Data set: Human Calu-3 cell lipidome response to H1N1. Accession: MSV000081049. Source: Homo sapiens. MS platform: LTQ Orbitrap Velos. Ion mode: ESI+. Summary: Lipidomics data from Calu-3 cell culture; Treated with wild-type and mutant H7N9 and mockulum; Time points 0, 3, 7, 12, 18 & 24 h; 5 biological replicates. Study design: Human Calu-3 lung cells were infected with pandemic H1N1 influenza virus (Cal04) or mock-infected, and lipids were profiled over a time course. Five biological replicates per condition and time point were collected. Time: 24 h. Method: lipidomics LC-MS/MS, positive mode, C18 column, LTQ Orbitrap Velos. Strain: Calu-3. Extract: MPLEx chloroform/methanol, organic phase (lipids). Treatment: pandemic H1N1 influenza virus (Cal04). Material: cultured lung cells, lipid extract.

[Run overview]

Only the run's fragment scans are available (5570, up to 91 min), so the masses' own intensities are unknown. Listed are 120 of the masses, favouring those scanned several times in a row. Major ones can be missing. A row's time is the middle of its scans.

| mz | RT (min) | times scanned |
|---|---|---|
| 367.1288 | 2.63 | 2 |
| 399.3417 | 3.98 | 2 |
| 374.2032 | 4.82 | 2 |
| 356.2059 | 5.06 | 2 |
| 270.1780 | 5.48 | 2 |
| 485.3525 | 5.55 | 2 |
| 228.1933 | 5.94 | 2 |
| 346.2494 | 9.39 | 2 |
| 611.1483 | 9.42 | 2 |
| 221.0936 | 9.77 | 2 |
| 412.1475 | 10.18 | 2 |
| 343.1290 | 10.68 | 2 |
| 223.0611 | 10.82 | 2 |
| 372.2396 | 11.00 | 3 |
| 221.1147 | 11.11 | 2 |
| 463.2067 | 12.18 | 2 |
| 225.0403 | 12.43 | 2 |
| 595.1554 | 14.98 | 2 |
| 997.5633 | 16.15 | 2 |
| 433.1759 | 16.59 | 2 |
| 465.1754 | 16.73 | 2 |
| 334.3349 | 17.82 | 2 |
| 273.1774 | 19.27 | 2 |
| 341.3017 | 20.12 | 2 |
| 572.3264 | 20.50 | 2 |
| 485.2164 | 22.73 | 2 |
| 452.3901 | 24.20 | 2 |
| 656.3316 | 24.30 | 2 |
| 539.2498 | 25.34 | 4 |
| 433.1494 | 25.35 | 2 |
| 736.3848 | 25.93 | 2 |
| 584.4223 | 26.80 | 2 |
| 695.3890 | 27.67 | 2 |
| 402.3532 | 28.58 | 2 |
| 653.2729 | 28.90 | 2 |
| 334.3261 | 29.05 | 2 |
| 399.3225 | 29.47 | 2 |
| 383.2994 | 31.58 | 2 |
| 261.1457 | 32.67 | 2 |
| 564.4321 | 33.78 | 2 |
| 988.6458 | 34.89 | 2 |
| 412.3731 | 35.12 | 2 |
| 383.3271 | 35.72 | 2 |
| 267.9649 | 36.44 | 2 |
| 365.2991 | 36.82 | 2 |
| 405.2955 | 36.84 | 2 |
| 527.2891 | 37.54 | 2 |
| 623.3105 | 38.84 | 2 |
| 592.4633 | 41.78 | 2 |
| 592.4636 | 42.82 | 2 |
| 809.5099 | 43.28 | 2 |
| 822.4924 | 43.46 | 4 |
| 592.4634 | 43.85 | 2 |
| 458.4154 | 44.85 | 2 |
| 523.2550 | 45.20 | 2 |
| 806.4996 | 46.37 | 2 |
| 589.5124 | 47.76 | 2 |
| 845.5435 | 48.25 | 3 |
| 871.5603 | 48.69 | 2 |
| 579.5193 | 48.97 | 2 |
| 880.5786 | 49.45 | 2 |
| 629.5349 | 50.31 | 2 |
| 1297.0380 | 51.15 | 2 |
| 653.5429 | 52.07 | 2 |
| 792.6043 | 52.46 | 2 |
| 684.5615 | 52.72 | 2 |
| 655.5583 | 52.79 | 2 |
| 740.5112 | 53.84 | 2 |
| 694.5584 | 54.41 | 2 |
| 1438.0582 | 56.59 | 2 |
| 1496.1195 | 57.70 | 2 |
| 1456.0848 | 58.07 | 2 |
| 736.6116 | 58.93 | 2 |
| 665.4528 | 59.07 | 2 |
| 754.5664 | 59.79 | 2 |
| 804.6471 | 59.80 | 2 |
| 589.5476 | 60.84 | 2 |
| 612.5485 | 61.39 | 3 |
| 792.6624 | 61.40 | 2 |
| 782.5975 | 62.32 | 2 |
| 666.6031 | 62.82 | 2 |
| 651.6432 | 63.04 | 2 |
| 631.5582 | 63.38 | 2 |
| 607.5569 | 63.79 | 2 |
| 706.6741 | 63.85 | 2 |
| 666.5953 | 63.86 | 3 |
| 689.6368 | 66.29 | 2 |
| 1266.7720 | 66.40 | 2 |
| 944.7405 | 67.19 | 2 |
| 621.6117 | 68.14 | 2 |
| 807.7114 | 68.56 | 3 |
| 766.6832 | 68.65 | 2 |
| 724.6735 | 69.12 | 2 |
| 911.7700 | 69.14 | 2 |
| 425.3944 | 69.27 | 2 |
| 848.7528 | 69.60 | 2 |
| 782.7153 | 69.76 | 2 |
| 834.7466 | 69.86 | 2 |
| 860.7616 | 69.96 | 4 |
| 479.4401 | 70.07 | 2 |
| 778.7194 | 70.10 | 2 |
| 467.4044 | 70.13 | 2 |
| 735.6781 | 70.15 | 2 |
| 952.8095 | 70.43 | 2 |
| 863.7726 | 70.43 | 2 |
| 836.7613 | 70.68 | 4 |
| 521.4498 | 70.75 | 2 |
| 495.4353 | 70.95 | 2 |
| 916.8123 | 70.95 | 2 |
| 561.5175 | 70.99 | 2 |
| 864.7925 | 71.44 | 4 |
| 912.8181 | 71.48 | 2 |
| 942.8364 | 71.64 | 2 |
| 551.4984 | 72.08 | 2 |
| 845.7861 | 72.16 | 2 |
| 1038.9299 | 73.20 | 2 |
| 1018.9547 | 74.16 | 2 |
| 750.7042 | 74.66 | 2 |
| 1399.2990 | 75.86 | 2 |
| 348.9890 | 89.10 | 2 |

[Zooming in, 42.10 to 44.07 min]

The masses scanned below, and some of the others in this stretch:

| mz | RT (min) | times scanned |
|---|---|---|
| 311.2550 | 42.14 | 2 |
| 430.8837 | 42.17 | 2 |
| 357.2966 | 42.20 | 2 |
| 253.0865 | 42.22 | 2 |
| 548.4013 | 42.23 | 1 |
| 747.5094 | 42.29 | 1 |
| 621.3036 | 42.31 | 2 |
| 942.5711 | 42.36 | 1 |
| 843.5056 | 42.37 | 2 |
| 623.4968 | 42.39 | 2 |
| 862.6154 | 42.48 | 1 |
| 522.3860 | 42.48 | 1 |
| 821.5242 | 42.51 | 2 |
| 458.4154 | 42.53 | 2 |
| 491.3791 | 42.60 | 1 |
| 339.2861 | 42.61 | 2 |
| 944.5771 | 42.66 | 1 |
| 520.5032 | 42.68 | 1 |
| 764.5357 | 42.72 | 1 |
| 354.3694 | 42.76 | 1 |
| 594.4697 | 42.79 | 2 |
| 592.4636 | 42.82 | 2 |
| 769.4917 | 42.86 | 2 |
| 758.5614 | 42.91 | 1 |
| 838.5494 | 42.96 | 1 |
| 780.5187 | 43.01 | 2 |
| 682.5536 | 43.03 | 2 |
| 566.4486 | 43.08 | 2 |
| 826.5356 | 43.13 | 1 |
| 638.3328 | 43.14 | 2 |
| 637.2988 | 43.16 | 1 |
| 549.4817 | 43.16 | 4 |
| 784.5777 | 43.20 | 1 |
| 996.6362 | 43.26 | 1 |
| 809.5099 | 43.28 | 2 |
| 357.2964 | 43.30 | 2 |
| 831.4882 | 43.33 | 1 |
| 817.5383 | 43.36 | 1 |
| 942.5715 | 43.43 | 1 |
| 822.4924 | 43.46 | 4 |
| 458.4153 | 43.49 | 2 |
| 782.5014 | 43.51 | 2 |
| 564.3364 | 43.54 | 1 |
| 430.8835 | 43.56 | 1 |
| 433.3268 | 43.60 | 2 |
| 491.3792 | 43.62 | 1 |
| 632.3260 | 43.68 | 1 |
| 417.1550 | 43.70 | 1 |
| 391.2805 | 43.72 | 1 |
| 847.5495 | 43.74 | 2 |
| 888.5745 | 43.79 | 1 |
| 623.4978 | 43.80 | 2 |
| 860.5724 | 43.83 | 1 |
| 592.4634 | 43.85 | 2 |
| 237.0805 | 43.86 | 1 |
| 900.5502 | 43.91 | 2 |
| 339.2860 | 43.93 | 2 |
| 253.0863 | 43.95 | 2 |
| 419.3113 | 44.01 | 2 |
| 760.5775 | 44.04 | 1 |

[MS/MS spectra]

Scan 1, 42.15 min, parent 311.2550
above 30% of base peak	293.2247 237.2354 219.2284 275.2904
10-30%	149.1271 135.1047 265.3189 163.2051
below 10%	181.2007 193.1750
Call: The ion is C19H35O3+. A better scan would help confirm this. Much of the strong signal is not assigned to this ion.

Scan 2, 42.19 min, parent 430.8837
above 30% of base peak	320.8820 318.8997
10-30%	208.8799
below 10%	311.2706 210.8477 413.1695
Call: Likely inorganic or metal-containing ion. Confidence 0.65.

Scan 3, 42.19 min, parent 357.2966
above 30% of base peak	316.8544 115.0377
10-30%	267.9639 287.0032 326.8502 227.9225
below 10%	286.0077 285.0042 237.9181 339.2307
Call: Tentative composition C21H41O4+. Much of the strong signal is not assigned to this ion.

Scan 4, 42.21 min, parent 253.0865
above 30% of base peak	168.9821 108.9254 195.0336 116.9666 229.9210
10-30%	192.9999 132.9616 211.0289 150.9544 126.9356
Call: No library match. No confident formula.

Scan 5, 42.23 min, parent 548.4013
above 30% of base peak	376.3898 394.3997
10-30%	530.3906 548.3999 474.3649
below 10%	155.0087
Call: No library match. Candidate ion formulas, none certain: C29H59NO6P+, score 0.78; C31H54N3O5+, score 0.15. The first would be C29H58NO6P as [M+H]+. If C29H59NO6P+: assigned product ions: 530.3906 C29H57NO5P+, 474.3649 C26H53NO4P+, 394.3997 C26H52NO+, 376.3898 C26H50N+, 155.0087 C3H8O5P+. Precursor loses H2O to 530.3906.

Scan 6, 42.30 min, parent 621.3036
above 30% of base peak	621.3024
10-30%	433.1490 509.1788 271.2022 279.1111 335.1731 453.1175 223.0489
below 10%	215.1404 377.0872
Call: Likely formula C33H50O7P2 ([M+H]+, ion C33H51O7P2+). Confidence 0.96. Class: Benzene and substituted derivatives.
Assigned peaks:
  215.1404 = C15H19O+
  223.0489 = C11H12O3P+
  271.2022 = C19H27O+
  279.1111 = C15H20O3P+
  335.1731 = C19H28O3P+
  377.0872 = C15H23O7P2+
  433.1490 = C19H31O7P2+
  453.1175 = C21H27O7P2+
  509.1788 = C25H35O7P2+
  621.3024 = C33H51O7P2+ precursor

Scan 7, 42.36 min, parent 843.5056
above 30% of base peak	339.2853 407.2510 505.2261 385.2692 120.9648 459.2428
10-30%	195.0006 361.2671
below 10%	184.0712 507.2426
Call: Likely formula C46H77O10P ([M+Na]+, ion C46H77NaO10P+). Confidence 0.87. Class: Glycerophospholipids.
Assigned peaks:
  195.0006 = C3H9NaO6P+
  339.2853 = C21H39O3+
  361.2671 = C21H38NaO3+
  385.2692 = C25H37O3+
  459.2428 = C21H41NaO7P+
  505.2261 = C25H39NaO7P+
  507.2426 = C25H41NaO7P+

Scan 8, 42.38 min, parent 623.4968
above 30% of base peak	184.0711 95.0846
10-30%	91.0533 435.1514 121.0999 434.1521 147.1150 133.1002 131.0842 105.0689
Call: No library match. Candidate ion formulas, none certain: C41H67O4+, score 0.49. Fragments with one fitting formula: 147.1150 C11H15+, 133.1002 C10H13+, 131.0842 C10H11+, 121.0999 C9H13+, 105.0689 C8H9+, 95.0846 C7H11+, 91.0533 C7H7+.

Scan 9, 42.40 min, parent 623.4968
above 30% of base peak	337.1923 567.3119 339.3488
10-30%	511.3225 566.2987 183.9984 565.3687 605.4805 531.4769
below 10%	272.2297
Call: Tentative composition C39H68NaO4+. This ion alone may not settle the call. Much of the strong signal is not assigned to this ion.

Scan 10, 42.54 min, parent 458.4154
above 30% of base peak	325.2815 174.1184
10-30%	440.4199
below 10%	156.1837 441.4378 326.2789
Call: The ion is C27H56NO4+. A better scan would help confirm this. Much of the strong signal is not assigned to this ion.

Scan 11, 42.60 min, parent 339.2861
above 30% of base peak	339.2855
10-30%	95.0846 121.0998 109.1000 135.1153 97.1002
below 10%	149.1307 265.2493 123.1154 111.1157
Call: The ion is C21H39O3+. Confidence 1.00.
Assigned peaks:
  95.0846 = C7H11+
  97.1002 = C7H13+
  109.1000 = C8H13+
  111.1157 = C8H15+
  121.0998 = C9H13+
  123.1154 = C9H15+
  135.1153 = C10H15+
  149.1307 = C11H17+
  265.2493 = C18H33O+
  339.2855 = C21H39O3+ precursor

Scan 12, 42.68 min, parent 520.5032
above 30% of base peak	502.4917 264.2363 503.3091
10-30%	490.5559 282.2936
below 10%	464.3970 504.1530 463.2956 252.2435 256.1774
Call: Tentative composition C34H66NO2+. A better scan would help confirm this. Much of the strong signal is not assigned to this ion.

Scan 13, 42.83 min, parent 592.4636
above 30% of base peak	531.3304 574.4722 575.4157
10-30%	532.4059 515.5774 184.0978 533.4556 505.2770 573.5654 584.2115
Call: The ion is C32H67NO6P+. A better scan would help confirm this. Much of the strong signal is not assigned to this ion.

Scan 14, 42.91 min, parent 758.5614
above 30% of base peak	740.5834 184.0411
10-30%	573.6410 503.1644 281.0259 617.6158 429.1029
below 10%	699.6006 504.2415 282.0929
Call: Tentative composition C42H81NO8P+. Much of the strong signal is not assigned to this ion.

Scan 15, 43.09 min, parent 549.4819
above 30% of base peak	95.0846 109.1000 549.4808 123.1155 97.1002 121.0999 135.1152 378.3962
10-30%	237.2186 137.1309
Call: Likely formula C35H66O5 ([M+H-H2O]+, ion C35H65O4+). Confidence 0.89. Class: Glycerolipids.
Assigned peaks:
  95.0846 = C7H11+
  97.1002 = C7H13+
  109.1000 = C8H13+
  121.0999 = C9H13+
  123.1155 = C9H15+
  135.1152 = C10H15+
  137.1309 = C10H17+
  237.2186 = C16H29O+
  549.4808 = C35H65O4+ precursor

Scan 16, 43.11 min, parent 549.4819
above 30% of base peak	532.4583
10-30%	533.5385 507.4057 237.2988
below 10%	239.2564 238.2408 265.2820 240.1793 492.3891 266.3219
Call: The ion is C35H65O4+. A better scan would help confirm this.

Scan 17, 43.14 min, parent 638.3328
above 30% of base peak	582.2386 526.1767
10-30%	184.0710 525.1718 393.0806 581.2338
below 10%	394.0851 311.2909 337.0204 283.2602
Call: Tentative composition C33H54NO7P2+. This ion alone may not settle the call. Much of the strong signal is not assigned to this ion.

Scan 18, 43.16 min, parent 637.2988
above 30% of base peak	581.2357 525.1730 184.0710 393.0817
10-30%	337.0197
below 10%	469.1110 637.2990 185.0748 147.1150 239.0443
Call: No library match. No confident formula. Precursor loses C4H8 to 581.2357. Fragments with one fitting formula: 147.1150 C11H15+.

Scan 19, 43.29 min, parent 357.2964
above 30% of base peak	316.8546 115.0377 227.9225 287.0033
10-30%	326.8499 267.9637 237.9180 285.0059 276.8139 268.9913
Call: Tentative composition C21H41O4+.

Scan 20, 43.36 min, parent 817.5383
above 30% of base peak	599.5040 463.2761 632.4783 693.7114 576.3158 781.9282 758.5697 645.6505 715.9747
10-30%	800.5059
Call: Tentative composition C48H73N4O7+. This ion alone may not settle the call.

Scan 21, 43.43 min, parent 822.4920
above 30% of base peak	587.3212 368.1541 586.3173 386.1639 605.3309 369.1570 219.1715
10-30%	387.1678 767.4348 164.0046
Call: Likely formula C48H69N3O7 ([M+Na]+, ion C48H69N3NaO7+). A better scan would help confirm this. Confidence 0.77.
Chance of each structure for C48H69N3O7 [M+Na]+:
  CC(C)(C)c1cc(Cn2c(=O)n(Cc3cc(C(C)(C)C)c(O)c(C(C)(C)C)c3)c(=O)n(Cc3cc(C(C)(C)C)c(O)c(C(C)(C)CO)c3)c2=O)cc(C(C)(C)C)c1O (in silico) 5%
  CC(C)(C)c1cc(Cn2c(=O)n(Cc3cc(C(C)(C)C)c(O)c(C(C)(C)C)c3)c(=O)n(C(O)c3cc(C(C)(C)C)c(O)c(C(C)(C)C)c3)c2=O)cc(C(C)(C)C)c1O (in silico) 3%
  CC(C)(C)c1cc(Cn2c(=O)n(Cc3cc(C(C)(C)C)c(O)c(C(C)(C)C)c3)c(=O)n(Cc3cc(C(C)(C)C)c(O)c(C(C)(C)C)c3O)c2=O)cc(C(C)(C)C)c1O (in silico) 3%
  not listed 89%
Assigned peaks:
  164.0046 = C4H3N3NaO3+
  219.1715 = C15H23O+
  368.1541 = C18H23N3NaO4+
  386.1639 = C18H25N3NaO5+
  387.1678 = C27H24NaO+
  586.3173 = C33H45N3NaO5+

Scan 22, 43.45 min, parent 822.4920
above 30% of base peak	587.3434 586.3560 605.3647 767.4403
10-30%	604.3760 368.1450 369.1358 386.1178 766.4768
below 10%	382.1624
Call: Tentative composition C44H72NO13+. Confidence 0.58.
Assigned peaks:
  368.1450 = C21H22NO5+
  369.1358 = C14H25O11+
  604.3760 = C31H56O11+•
  766.4768 = C42H70O12+•

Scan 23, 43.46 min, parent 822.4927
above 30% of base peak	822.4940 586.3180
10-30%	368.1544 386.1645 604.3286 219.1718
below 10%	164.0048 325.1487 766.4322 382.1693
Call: Likely formula C48H69N3O7 ([M+Na]+, ion C48H69N3NaO7+). Confidence 0.89.
Chance of each structure for C48H69N3O7 [M+Na]+:
  CC(C)(C)c1cc(Cn2c(=O)n(Cc3cc(C(C)(C)C)c(O)c(C(C)(C)C)c3)c(=O)n(Cc3cc(C(C)(C)C)c(O)c(C(C)(C)CO)c3)c2=O)cc(C(C)(C)C)c1O (in silico) 7%
  CC(C)(C)c1cc(Cn2c(=O)n(Cc3cc(C(C)(C)C)c(O)c(C(C)(C)C)c3)c(=O)n(C(O)c3cc(C(C)(C)C)c(O)c(C(C)(C)C)c3)c2=O)cc(C(C)(C)C)c1O (in silico) 4%
  CC(C)(C)c1cc(Cn2c(=O)n(Cc3cc(C(C)(C)C)c(O)c(C(C)(C)C)c3)c(=O)n(Cc3cc(C(C)(C)C)c(O)c(C(C)(C)C)c3O)c2=O)cc(C(C)(C)C)c1O (in silico) 4%
  not listed 85%
Assigned peaks:
  164.0048 = C4H3N3NaO3+
  219.1718 = C15H23O+
  325.1487 = C17H22N2NaO3+
  368.1544 = C18H23N3NaO4+
  382.1693 = C19H25N3NaO4+
  386.1645 = C18H25N3NaO5+
  586.3180 = C33H45N3NaO5+
  604.3286 = C33H47N3NaO6+
  766.4322 = C44H61N3NaO7+
  822.4940 = C48H69N3NaO7+ precursor

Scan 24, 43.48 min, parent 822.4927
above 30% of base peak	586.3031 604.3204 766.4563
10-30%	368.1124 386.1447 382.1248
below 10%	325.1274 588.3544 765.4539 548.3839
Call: Likely formula C48H69N3O7 ([M+Na]+, ion C48H69N3NaO7+). A better scan would help confirm this. Confidence 0.82.
Chance of each structure for C48H69N3O7 [M+Na]+:
  CC(C)(C)c1cc(Cn2c(=O)n(Cc3cc(C(C)(C)C)c(O)c(C(C)(C)C)c3)c(=O)n(Cc3cc(C(C)(C)C)c(O)c(C(C)(C)CO)c3)c2=O)cc(C(C)(C)C)c1O (in silico) 5%
  CC(C)(C)c1cc(Cn2c(=O)n(Cc3cc(C(C)(C)C)c(O)c(C(C)(C)C)c3)c(=O)n(C(O)c3cc(C(C)(C)C)c(O)c(C(C)(C)C)c3)c2=O)cc(C(C)(C)C)c1O (in silico) 3%
  CC(C)(C)c1cc(Cn2c(=O)n(Cc3cc(C(C)(C)C)c(O)c(C(C)(C)C)c3)c(=O)n(Cc3cc(C(C)(C)C)c(O)c(C(C)(C)C)c3O)c2=O)cc(C(C)(C)C)c1O (in silico) 3%
  not listed 89%
Assigned peaks:
  325.1274 = C20H18N2NaO+
  382.1248 = C21H20NO6+
  588.3544 = C30H51N3NaO7+
  604.3204 = C36H46NO7+
  766.4563 = C46H65NNaO7+

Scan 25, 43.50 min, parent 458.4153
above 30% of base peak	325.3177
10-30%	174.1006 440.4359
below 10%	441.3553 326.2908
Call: The ion is C27H56NO4+. A better scan would help confirm this.

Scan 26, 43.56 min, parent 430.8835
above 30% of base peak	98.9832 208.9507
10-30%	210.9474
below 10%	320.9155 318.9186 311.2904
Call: Likely inorganic or metal-containing ion. Confidence 0.80.

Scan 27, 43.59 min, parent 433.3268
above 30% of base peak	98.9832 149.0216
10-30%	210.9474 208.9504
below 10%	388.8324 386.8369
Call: Tentative composition C27H45O4+. Much of the strong signal is not assigned to this ion.

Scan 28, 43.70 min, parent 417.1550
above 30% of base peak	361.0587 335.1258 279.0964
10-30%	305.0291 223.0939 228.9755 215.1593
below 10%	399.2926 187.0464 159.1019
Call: Tentative composition C19H31O6P2+. A better scan would help confirm this. Much of the strong signal is not assigned to this ion.

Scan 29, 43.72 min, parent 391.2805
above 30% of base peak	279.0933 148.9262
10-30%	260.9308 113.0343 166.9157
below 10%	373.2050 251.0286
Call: Tentative composition C24H39O4+. A better scan would help confirm this. Much of the strong signal is not assigned to this ion.

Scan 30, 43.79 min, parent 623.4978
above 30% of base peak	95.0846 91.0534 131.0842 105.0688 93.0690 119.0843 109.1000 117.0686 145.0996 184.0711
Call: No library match. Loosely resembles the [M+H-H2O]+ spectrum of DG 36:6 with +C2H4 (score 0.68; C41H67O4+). Candidate ion formulas, none certain: C41H67O4+, score 0.83. If C41H67O4+: peaks explained: 145.0996 C11H13+, 131.0842 C10H11+, 119.0843 C9H11+, 117.0686 C9H9+, 109.1000 C8H13+, 105.0688 C8H9+, 95.0846 C7H11+, 93.0690 C7H9+, 91.0534 C7H7+.

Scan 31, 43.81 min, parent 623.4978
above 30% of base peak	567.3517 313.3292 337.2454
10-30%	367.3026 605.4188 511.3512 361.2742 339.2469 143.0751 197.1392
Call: The ion is C41H67O4+. A better scan would help confirm this. Much of the strong signal is not assigned to this ion.

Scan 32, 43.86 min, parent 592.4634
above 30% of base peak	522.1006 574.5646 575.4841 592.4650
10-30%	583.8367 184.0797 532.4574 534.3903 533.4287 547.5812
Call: The ion is C32H67NO6P+. A better scan would help confirm this. Much of the strong signal is not assigned to this ion.

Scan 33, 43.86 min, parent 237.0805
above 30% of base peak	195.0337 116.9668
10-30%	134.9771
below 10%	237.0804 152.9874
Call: Likely inorganic or metal-containing ion. Confidence 0.93.

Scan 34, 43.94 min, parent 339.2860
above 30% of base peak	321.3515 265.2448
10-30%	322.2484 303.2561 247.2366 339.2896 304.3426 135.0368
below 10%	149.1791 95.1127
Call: The ion is C21H39O3+. A better scan would help confirm this. Much of the strong signal is not assigned to this ion.

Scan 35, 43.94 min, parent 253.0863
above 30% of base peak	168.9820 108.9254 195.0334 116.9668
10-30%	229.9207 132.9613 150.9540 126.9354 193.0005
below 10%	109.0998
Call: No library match. No confident formula. Fragments with one fitting formula: 109.0998 C8H13+.

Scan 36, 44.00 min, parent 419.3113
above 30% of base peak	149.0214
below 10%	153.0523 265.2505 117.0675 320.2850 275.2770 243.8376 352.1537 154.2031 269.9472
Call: Likely formula C26H42O4 ([M+H]+, ion C26H43O4+). Confidence 0.81. Class: Benzene and substituted derivatives.
Chance of each structure for C26H42O4 [M+H]+:
  Diisononyl phthalate, CC(C)CCCCCCOC(=O)c1ccccc1C(=O)OCCCCCCC(C)C 8%
  Octyl decyl phthalate, CCCCCCCCCCOC(=O)c1ccccc1C(=O)OCCCCCCCC 5%
  2-O-(5-methylhexyl) 1-O-undecyl benzene-1,2-dicarboxylate, CCCCCCCCCCCOC(=O)c1ccccc1C(=O)OCCCCC(C)C 3%
  not listed 84%
Assigned peaks:
  149.0214 = C8H5O3+
  153.0523 = C8H9O3+
  265.2505 = C18H33O+

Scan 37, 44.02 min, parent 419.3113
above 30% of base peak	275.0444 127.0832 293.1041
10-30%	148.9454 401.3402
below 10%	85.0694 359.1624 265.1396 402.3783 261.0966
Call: The ion is C26H43O4+. A better scan would help confirm this. Much of the strong signal is not assigned to this ion.

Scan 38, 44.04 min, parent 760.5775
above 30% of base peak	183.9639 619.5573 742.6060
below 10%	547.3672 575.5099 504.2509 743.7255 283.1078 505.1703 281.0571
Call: phosphatidylethanolamine; PE 37:1; C42H82NO8P; [M+H]+. Sum composition; the individual chains are not resolved.
Assigned peaks:
  575.5099 = C34H72O4P+

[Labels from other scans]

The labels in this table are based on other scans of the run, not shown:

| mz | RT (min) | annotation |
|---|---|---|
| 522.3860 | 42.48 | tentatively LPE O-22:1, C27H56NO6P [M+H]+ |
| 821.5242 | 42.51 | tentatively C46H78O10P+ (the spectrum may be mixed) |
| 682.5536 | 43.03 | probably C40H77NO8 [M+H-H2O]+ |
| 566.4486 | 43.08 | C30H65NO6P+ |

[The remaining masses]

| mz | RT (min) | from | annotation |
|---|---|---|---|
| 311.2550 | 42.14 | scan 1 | probably C19H35O3+ (the spectrum may be mixed) |
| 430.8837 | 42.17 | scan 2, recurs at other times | probably an inorganic or metal-containing ion (perhaps background, or a peak's tail) |
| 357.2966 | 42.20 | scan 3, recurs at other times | tentatively C21H41O4+ (the spectrum may be mixed) (perhaps background, or a peak's tail) |
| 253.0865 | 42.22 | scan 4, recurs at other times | unknown (perhaps background, or a peak's tail) |
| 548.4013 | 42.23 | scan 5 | unknown |
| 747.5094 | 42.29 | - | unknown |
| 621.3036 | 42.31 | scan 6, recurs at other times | probably C33H50O7P2 [M+H]+ (perhaps background, or a peak's tail) |
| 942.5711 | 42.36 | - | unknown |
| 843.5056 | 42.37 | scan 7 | probably C46H77O10P [M+Na]+ |
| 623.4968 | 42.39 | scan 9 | tentatively C39H68NaO4+ (the spectrum may be mixed) |
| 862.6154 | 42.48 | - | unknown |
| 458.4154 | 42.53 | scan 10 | probably C27H56NO4+ (the spectrum may be mixed) |
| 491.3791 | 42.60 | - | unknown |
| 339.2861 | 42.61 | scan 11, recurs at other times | C21H39O3+ (perhaps background, or a peak's tail) |
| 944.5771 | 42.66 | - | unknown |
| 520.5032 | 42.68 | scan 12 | tentatively C34H66NO2+ (the spectrum may be mixed) |
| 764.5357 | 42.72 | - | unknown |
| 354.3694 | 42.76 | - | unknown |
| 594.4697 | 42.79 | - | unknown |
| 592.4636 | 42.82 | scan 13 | probably C32H67NO6P+ (the spectrum may be mixed) |
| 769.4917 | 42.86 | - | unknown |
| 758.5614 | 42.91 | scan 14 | tentatively C42H81NO8P+ (the spectrum may be mixed) |
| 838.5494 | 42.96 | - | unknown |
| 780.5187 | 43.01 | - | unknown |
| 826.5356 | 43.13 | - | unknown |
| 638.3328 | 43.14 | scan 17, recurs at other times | tentatively C33H54NO7P2+ (the spectrum may be mixed) (perhaps background, or a peak's tail) |
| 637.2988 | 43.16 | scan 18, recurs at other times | unknown (perhaps background, or a peak's tail) |
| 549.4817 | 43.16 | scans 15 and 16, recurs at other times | probably C35H66O5 [M+H-H2O]+ (perhaps background, or a peak's tail) |
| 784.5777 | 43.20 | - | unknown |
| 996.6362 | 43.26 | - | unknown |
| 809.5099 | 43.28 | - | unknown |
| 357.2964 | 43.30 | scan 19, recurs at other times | tentatively C21H41O4+ (perhaps background, or a peak's tail) |
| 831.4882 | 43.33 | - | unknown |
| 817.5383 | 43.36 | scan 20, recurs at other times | tentatively C48H73N4O7+ (perhaps background, or a peak's tail) |
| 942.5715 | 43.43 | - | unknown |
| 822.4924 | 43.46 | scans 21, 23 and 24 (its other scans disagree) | probably C48H69N3O7 [M+Na]+ |
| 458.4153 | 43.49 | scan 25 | probably C27H56NO4+ |
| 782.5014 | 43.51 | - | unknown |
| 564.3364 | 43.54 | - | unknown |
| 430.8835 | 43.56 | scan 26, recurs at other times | probably an inorganic or metal-containing ion (perhaps background, or a peak's tail) |
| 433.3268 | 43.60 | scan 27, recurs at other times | tentatively C27H45O4+ (the spectrum may be mixed) (perhaps background, or a peak's tail) |
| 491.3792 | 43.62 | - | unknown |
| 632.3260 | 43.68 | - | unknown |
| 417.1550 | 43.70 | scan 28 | tentatively C19H31O6P2+ (the spectrum may be mixed) |
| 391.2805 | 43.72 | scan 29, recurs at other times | tentatively C24H39O4+ (the spectrum may be mixed) (perhaps background, or a peak's tail) |
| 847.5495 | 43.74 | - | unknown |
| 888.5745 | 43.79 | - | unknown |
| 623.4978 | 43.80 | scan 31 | probably C41H67O4+ (the spectrum may be mixed) |
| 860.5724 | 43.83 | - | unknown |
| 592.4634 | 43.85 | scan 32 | probably C32H67NO6P+ (the spectrum may be mixed) |
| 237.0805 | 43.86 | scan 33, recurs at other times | probably an inorganic or metal-containing ion (perhaps background, or a peak's tail) |
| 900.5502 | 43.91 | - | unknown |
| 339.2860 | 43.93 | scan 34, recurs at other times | probably C21H39O3+ (the spectrum may be mixed) (perhaps background, or a peak's tail) |
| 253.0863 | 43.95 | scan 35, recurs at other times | unknown (perhaps background, or a peak's tail) |
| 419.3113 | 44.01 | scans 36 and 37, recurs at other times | probably C26H42O4 [M+H]+ (perhaps background, or a peak's tail) |
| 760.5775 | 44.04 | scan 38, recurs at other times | PE 37:1, C42H82NO8P [M+H]+ (perhaps background, or a peak's tail) |